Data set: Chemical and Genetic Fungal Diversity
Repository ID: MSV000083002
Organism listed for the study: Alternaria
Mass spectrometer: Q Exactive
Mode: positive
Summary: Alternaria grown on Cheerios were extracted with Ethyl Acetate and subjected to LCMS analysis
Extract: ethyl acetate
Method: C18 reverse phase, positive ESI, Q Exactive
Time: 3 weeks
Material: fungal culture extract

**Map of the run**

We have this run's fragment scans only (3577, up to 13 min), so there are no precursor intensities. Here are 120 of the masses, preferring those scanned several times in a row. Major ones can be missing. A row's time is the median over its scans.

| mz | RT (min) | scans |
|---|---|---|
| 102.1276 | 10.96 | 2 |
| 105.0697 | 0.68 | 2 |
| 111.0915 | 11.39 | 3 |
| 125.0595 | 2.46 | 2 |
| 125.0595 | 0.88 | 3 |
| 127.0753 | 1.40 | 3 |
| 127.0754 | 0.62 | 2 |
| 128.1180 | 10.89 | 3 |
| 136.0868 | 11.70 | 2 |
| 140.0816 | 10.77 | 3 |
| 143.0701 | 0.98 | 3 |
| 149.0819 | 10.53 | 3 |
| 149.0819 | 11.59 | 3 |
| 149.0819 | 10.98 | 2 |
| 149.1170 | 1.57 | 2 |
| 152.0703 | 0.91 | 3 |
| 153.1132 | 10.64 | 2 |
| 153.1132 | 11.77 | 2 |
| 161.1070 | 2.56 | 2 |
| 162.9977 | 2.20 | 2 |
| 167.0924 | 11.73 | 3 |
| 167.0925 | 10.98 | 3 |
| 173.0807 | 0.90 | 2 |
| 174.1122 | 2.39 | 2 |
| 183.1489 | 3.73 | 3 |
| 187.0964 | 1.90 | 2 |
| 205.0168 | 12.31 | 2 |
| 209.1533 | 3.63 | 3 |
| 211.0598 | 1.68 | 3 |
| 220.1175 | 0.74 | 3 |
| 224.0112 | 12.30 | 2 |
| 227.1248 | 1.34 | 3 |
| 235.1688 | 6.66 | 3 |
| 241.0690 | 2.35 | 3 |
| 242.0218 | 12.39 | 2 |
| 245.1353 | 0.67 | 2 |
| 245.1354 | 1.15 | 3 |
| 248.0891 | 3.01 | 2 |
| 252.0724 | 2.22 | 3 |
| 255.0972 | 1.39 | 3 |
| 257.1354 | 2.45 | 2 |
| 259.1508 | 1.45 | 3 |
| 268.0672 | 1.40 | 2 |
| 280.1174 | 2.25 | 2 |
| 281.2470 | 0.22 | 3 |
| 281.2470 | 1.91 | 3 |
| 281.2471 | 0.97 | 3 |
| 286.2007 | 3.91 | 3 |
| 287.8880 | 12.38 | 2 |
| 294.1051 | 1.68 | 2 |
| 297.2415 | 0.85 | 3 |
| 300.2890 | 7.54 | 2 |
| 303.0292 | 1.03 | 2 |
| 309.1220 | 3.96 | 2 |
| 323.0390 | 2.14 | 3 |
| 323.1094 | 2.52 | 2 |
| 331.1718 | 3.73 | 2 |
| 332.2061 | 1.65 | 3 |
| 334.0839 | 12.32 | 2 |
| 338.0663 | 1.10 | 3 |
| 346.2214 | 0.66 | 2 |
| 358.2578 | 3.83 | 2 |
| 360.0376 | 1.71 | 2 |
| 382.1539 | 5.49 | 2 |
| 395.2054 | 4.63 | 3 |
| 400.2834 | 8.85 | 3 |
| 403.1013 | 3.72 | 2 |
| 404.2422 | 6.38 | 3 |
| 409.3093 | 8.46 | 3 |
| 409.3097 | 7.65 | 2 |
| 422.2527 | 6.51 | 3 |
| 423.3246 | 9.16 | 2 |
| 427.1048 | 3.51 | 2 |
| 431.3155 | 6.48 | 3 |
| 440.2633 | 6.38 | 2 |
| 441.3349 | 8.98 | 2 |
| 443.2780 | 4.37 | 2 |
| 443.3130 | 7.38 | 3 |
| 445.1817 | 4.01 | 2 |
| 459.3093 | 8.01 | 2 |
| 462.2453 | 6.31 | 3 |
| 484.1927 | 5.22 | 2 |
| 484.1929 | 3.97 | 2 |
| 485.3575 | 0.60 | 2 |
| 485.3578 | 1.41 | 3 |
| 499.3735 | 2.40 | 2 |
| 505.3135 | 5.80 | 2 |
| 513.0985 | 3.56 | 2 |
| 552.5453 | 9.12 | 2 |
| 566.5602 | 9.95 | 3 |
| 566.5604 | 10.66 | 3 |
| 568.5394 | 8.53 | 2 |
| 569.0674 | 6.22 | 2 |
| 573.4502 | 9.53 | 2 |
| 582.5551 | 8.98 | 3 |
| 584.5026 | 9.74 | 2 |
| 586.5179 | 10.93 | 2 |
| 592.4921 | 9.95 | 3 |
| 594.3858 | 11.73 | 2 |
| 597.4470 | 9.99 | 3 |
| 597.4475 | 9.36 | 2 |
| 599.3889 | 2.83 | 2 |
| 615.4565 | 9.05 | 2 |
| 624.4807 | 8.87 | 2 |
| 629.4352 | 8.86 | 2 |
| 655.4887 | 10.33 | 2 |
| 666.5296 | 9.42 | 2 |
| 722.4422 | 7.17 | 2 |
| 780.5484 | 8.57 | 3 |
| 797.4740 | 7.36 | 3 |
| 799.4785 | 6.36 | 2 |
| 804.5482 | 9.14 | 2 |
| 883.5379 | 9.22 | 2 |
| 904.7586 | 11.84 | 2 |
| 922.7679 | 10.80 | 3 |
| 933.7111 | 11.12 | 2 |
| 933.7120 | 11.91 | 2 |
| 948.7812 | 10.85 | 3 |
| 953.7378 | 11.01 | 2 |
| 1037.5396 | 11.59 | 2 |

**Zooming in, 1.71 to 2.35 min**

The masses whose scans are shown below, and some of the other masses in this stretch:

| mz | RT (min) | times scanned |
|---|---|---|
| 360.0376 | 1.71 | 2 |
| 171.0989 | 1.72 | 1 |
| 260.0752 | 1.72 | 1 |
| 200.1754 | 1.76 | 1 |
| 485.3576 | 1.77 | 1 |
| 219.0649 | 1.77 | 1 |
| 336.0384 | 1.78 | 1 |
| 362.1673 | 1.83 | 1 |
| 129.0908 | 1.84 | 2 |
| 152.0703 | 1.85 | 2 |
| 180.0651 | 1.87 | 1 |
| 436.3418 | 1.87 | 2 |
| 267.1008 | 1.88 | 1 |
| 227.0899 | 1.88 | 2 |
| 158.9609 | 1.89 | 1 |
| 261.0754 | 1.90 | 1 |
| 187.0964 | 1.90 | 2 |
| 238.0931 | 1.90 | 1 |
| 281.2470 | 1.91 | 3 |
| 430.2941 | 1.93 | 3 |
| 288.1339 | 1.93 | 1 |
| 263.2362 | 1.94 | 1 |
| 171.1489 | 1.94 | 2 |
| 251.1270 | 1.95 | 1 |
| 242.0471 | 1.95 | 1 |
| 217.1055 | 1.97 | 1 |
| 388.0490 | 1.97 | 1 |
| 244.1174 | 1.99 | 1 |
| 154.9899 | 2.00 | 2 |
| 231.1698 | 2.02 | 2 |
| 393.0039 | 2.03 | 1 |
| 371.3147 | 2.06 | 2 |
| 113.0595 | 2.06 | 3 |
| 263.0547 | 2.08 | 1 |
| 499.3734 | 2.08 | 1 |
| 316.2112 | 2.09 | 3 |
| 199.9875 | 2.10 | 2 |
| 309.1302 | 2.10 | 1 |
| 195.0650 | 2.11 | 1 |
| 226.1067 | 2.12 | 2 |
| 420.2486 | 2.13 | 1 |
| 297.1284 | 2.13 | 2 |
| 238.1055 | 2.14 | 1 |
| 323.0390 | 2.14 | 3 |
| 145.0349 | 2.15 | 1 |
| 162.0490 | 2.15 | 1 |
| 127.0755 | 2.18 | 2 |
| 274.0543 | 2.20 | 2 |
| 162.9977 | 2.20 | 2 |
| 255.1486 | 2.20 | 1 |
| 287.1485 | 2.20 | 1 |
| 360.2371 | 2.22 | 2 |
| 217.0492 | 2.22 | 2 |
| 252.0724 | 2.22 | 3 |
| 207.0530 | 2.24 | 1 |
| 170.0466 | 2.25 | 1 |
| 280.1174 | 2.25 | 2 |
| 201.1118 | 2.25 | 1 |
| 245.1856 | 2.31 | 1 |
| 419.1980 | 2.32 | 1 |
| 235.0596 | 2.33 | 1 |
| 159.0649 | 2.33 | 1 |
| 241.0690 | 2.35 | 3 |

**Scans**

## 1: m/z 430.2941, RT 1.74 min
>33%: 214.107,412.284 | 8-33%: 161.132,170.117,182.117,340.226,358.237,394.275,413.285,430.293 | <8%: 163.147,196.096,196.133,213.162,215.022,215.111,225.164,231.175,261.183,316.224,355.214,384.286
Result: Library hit: CCC(C)c1c(O)c(C(=O)C2C3C(C)CC(C)CC3C=CC2C2(C)OC2C)c(O)n1C; C26H39NO4; [M+H]+.
Fragment ions:
- 161.132 C12H17+
- 163.147 C12H19+
- 170.117 C9H16NO2+
- 182.117 C10H16NO2+
- 196.096 C10H14NO3+
- 196.133 C11H18NO2+
- 213.162 C16H21+
- 214.107 C10H16NO4+
- 225.164 C17H21+
- 231.175 C16H23O+
- 340.226 C22H30NO2+ loss of C4H10O2
- 358.237 C22H32NO3+ loss of C4H8O
- 394.275 C26H36NO2+ loss of 2 H2O
- 412.284 C26H38NO3+ loss of H2O
- 430.293 C26H40NO4+ (precursor)

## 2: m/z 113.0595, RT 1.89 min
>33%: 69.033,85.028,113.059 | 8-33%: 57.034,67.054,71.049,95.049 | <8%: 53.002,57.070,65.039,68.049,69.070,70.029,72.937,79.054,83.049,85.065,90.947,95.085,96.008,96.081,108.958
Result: The ion is C6H9O2+.
Fragment ions:
- 53.002 C3HO+ loss of C3H8O
- 57.034 C3H5O+ loss of C3H4O
- 67.054 C5H7+ loss of CH2O2
- 69.033 C4H5O+ loss of C2H4O
- 69.070 C5H9+ loss of CO2
- 71.049 C4H7O+ loss of C2H2O
- 85.028 C4H5O2+ loss of C2H4
- 85.065 C5H9O+ loss of CO
- 95.049 C6H7O+ loss of H2O
- 113.059 C6H9O2+ (precursor)
Chance of each structure for C6H10O3 [M+H-H2O]+:
- (Hydroxyethyl)methacrylate, C=C(C)C(=O)OCCO: 14%
- not listed: 86%

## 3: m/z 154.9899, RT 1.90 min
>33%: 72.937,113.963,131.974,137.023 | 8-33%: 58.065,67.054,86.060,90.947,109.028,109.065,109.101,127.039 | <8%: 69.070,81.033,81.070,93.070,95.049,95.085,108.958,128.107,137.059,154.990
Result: Probably not a sample metabolite as such: iron adduct ion, FeC4H7N2O+.

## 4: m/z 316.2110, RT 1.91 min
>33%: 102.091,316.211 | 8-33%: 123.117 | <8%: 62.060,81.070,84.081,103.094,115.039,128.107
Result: Ion C16H30NO5+, likely [M+H]+ of C16H29NO5; structure open. Class: Fatty Acyls.
Fragment ions:
- 62.060 C2H8NO+
- 81.070 C6H9+
- 102.091 C5H12NO+
- 123.117 C9H15+
- 316.211 C16H30NO5+ (precursor)
Chance of each structure for C16H29NO5 [M+H]+:
- COC(=O)CCC(=O)OCCN1C(C)(C)CC(O)CC1(C)C: 11%
- CC1(C)CC(OC(=O)CCCC(=O)O)CC(C)(C)N1CCO (in silico): 3%
- COC(=O)CCC(=O)OC1CC(C)(C)N(CCO)C(C)(C)C1 (in silico): 3%
- not listed: 83%

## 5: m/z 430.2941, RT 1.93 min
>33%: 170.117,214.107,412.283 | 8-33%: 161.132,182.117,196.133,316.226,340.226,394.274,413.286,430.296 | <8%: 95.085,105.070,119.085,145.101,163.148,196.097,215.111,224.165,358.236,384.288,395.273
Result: Level 2: C26H39NO4 | [M+H]+ | CCC(C)c1c(O)c(C(=O)C2C3C(C)CC(C)CC3C=CC2C2(C)OC2C)c(O)n1C.
Fragment ions:
- 95.085 C7H11+
- 105.070 C8H9+
- 119.085 C9H11+
- 145.101 C11H13+
- 161.132 C12H17+
- 163.148 C12H19+
- 170.117 C9H16NO2+
- 182.117 C10H16NO2+
- 196.097 C10H14NO3+
- 196.133 C11H18NO2+
- 214.107 C10H16NO4+
- 224.165 C13H22NO2+
- 316.226 C20H30NO2+
- 340.226 C22H30NO2+ loss of C4H10O2
- 358.236 C22H32NO3+ loss of C4H8O
- 384.288 C25H38NO2+ loss of CH2O2
- 394.274 C26H36NO2+ loss of 2 H2O
- 412.283 C26H38NO3+ loss of H2O
- 430.296 C26H40NO4+ (precursor)

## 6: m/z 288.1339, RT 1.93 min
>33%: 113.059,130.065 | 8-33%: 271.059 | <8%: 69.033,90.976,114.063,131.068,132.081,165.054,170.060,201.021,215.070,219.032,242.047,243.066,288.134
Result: Tentative composition C15H18N3O3+.
Fragment ions:
- 69.033 C4H5O+
- 113.059 C6H9O2+
- 130.065 C9H8N+
- 165.054 C9H9O3+
- 288.134 C15H18N3O3+ (precursor)

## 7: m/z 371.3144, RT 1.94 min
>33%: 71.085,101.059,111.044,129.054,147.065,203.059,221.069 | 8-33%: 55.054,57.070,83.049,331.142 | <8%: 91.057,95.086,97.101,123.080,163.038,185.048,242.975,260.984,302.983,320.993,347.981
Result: The ion is C22H43O4+.
Fragment ions:
- 55.054 C4H7+
- 57.070 C4H9+
- 71.085 C5H11+
- 83.049 C5H7O+
- 95.086 C7H11+
- 97.101 C7H13+
- 101.059 C5H9O2+
- 111.044 C6H7O2+
- 129.054 C6H9O3+
- 147.065 C6H11O4+

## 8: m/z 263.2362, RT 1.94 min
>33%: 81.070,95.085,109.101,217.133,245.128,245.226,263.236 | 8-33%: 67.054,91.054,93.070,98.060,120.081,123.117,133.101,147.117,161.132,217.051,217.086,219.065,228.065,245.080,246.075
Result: Precursor loses H2O to 245.226. By mass alone: 161.132 C12H17+, 147.117 C11H15+, 133.101 C10H13+, 123.117 C9H15+, 109.101 C8H13+, 95.085 C7H11+, 93.070 C7H9+, 91.054 C7H7+, 81.070 C6H9+, 67.054 C5H7+.

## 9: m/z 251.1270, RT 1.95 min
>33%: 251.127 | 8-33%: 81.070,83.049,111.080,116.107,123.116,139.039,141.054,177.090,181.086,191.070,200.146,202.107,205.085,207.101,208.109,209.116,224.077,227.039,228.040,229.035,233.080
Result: The ion is C14H19O4+.
Fragment ions:
- 81.070 C6H9+
- 83.049 C5H7O+
- 111.080 C7H11O+
- 123.116 C9H15+
- 139.039 C7H7O3+
- 141.054 C7H9O3+
- 177.090 C11H13O2+ loss of C3H6O2
- 181.086 C10H13O3+ loss of C4H6O
- 191.070 C11H11O3+ loss of C3H8O
- 205.085 C12H13O3+ loss of C2H6O
- 207.101 C12H15O3+ loss of C2H4O
- 208.109 C12H16O3+•
- 209.116 C12H17O3+ loss of C2H2O
- 251.127 C14H19O4+ (precursor)

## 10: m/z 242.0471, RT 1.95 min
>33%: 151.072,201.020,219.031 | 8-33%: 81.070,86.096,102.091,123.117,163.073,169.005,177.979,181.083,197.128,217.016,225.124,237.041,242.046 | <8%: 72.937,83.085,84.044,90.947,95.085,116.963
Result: Probably not a sample metabolite as such: iron adduct ion, FeC9H16NO3+.

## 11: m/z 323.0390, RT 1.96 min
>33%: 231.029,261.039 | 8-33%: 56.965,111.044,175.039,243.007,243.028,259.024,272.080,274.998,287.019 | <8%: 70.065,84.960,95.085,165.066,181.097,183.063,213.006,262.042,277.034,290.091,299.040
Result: Ion C14H11O9+, likely [M+H]+ of C14H10O9; structure open.
Fragment ions:
- 111.044 C6H7O2+
- 175.039 C10H7O3+
- 231.029 C12H7O5+ loss of C2H4O4
- 243.028 C13H7O5+ loss of CH4O4
- 259.024 C13H7O6+ loss of CH2O2 + H2O
- 261.039 C13H9O6+ loss of CH2O3
- 277.034 C13H9O7+ loss of CH2O2

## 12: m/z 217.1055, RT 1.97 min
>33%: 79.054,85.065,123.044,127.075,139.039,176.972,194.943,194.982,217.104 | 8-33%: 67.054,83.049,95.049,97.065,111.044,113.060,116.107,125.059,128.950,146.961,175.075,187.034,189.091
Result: Precursor loses C5H8O4 to 85.065. By mass alone: 127.075 C7H11O2+, 125.059 C7H9O2+, 113.060 C6H9O2+, 111.044 C6H7O2+, 97.065 C6H9O+, 95.049 C6H7O+, 85.065 C5H9O+, 83.049 C5H7O+, 79.054 C6H7+, 67.054 C5H7+.

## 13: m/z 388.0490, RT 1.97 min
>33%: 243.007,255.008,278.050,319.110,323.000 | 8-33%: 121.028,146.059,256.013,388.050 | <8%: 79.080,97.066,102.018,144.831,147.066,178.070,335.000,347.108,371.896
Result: By mass alone: 147.066 C7H7N4+, 102.018 C3H4NO3+.

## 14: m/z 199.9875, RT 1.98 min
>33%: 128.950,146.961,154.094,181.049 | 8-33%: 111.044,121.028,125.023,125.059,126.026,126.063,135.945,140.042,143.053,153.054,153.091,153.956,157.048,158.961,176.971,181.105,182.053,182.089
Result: Probably not a sample metabolite as such: iron adduct ion, FeC5H8N2O3+. A better scan would help confirm this.

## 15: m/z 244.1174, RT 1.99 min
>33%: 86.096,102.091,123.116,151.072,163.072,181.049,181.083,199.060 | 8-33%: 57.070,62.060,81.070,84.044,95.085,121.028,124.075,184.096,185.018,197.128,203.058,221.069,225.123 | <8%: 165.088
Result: Tentative composition C11H18NO5+.
Fragment ions:
- 57.070 C4H9+
- 81.070 C6H9+
- 95.085 C7H11+
- 121.028 C7H5O2+
- 123.116 C9H15+
- 181.049 C9H9O4+
- 184.096 C9H14NO3+ loss of C2H4O2
- 199.060 C9H11O5+ loss of C2H7N

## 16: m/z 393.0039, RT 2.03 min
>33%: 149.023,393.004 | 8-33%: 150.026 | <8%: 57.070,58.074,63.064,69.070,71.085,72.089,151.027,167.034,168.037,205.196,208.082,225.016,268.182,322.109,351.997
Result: By mass alone: 71.085 C5H11+, 57.070 C4H9+. Tentative formulas, best first: C8H11N4NaO11P+, score 0.38.

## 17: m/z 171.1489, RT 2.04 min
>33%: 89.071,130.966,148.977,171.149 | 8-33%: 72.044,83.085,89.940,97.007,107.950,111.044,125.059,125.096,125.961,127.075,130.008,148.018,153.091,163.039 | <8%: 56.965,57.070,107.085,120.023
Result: Tentative composition C9H19N2O+. Some main peaks are unassigned, so the spectrum may be mixed.

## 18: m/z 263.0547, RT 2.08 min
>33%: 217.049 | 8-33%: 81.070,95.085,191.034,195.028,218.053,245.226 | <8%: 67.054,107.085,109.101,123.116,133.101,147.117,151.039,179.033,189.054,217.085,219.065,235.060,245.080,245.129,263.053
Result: Tentative composition C13H11O6+. This ion alone may not settle the call.
Fragment ions:
- 67.054 C5H7+
- 179.033 C9H7O4+ loss of C4H4O2
- 189.054 C11H9O3+ loss of C2H2O3
- 191.034 C10H7O4+ loss of C3H4O2
- 195.028 C9H7O5+ loss of C4H4O
- 217.049 C12H9O4+ loss of CH2O2
- 219.065 C12H11O4+ loss of CO2
- 235.060 C12H11O5+ loss of CO
- 263.053 C13H11O6+ (precursor)

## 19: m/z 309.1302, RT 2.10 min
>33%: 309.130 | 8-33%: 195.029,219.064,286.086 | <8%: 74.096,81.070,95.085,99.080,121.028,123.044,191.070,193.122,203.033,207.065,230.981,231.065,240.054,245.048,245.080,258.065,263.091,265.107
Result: Tentative composition C14H22NaO6+.

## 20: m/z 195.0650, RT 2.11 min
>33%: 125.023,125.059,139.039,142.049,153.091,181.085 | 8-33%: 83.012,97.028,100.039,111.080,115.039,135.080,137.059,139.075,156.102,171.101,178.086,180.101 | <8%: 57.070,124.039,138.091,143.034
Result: Ion C10H11O4+, likely [M+H]+ of C10H10O4; structure open. Some main peaks are unassigned, so the spectrum may be mixed.

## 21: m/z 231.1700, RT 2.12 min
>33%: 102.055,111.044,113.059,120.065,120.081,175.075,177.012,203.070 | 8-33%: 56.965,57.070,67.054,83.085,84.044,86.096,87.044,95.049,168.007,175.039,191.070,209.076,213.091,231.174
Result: Ion C11H23N2O3+, likely [M+NH4]+ of C11H19NO3; structure open. A better scan would help confirm this.
Fragment ions:
- 57.070 C4H9+
- 67.054 C5H7+
- 83.085 C6H11+
- 84.044 C4H6NO+
- 86.096 C5H12N+
- 87.044 C4H7O2+
- 95.049 C6H7O+
- 102.055 C4H8NO2+
- 111.044 C6H7O2+
- 113.059 C6H9O2+
- 120.065 C4H10NO3+
- 120.081 C8H10N+

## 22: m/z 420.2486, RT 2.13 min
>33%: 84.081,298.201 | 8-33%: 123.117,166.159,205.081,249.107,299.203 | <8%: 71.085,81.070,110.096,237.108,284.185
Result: By mass alone: 166.159 C11H20N+, 123.117 C9H15+, 84.081 C5H10N+. Tentative formulas, best first: C22H34N3O5+, score 0.46.

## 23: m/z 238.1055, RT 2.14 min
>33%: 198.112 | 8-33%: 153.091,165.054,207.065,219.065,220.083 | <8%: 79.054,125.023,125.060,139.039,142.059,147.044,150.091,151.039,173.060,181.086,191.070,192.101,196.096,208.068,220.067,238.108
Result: By mass alone: 150.091 C9H12NO+, 79.054 C6H7+.

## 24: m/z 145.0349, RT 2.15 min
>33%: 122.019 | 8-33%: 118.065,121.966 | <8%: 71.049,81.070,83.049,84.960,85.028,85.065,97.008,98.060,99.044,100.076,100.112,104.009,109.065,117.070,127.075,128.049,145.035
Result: Not annotated.

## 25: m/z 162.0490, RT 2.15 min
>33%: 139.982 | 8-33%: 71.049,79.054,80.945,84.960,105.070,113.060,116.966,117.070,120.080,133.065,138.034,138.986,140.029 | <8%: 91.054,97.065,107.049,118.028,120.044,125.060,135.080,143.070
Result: By mass alone: 117.070 C9H9+, 91.054 C7H7+.

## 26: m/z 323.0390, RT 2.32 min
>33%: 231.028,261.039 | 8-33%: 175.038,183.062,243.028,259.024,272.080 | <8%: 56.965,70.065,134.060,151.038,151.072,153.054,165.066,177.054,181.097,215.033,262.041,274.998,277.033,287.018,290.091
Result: Ion C14H11O9+, likely [M+H]+ of C14H10O9; structure open.
Fragment ions:
- 151.038 C8H7O3+
- 175.038 C10H7O3+
- 231.028 C12H7O5+ loss of C2H4O4
- 243.028 C13H7O5+ loss of CH4O4
- 259.024 C13H7O6+ loss of CH2O2 + H2O
- 261.039 C13H9O6+ loss of CH2O3

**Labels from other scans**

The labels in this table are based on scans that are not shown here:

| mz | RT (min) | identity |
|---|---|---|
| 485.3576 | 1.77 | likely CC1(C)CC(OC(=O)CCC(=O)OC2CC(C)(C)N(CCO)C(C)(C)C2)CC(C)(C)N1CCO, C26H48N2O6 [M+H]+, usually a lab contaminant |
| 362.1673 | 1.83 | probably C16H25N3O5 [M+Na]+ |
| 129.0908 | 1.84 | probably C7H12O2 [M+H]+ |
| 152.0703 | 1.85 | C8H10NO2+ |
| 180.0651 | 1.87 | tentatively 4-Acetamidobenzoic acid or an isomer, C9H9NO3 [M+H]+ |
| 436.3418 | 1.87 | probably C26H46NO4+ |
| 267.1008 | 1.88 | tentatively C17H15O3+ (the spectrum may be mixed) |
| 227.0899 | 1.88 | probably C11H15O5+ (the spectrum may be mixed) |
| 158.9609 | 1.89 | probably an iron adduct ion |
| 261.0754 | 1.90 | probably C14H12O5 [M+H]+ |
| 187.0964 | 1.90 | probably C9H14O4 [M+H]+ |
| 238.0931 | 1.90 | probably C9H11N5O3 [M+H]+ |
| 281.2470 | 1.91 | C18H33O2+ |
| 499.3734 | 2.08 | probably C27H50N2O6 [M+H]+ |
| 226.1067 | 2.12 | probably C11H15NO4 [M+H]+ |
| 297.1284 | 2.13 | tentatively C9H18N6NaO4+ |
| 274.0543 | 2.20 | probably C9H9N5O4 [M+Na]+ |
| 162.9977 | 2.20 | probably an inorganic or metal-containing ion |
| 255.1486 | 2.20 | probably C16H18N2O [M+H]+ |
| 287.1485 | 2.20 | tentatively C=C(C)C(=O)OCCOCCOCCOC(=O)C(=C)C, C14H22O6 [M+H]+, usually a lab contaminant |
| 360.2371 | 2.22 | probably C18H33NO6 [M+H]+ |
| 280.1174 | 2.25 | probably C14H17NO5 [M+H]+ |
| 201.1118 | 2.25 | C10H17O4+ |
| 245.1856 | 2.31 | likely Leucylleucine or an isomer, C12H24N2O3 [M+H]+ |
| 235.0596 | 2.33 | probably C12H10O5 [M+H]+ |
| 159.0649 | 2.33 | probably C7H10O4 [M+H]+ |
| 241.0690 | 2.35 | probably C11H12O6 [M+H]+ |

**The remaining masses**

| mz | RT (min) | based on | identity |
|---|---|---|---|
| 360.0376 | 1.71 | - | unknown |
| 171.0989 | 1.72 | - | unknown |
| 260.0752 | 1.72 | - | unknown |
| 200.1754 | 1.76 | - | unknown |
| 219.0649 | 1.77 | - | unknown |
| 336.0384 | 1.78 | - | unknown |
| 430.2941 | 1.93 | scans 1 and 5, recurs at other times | putatively CCC(C)c1c(O)c(C(=O)C2C3C(C)CC(C)CC3C=CC2C2(C)OC2C)c(O)n1C, C26H39NO4 [M+H]+ (perhaps background, or a peak's tail) |
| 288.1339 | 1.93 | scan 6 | tentatively C15H18N3O3+ |
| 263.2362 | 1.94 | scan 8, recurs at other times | unknown (perhaps background, or a peak's tail) |
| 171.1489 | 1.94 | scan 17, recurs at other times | tentatively C9H19N2O+ (the spectrum may be mixed) (perhaps background, or a peak's tail) |
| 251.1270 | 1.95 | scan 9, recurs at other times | C14H19O4+ (perhaps background, or a peak's tail) |
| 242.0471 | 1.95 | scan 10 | probably an iron adduct ion |
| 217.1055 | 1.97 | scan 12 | unknown |
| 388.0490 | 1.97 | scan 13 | unknown |
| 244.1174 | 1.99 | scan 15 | tentatively C11H18NO5+ |
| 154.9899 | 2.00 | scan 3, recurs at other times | probably an iron adduct ion (perhaps background, or a peak's tail) |
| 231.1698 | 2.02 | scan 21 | probably C11H19NO3 [M+NH4]+ |
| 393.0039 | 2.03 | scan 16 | unknown |
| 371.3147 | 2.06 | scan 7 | C22H43O4+ |
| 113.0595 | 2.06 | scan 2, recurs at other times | C6H9O2+ (perhaps background, or a peak's tail) |
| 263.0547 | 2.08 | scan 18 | tentatively C13H11O6+ |
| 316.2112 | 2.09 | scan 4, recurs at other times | probably C16H29NO5 [M+H]+ (perhaps background, or a peak's tail) |
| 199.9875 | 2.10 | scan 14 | probably an iron adduct ion |
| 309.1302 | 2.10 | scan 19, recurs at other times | tentatively C14H22NaO6+ (perhaps background, or a peak's tail) |
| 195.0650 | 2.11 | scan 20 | probably C10H10O4 [M+H]+ (the spectrum may be mixed) |
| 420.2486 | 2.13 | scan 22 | unknown |
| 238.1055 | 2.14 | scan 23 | unknown |
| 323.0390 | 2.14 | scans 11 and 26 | probably C14H10O9 [M+H]+ |
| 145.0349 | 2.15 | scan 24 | unknown |
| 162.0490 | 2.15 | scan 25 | unknown |
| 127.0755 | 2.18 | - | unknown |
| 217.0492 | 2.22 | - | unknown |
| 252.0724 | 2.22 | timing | probably [M+H]+ of the molecule that gives 274.0543 (C9H9N5O4) |
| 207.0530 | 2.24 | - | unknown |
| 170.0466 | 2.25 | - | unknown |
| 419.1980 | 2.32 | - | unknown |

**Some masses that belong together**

- At 2.20 min, 2 masses probably come from one molecule, C9H9N5O4: 274.0543 [M+Na]+ and 252.0724 [M+H]+.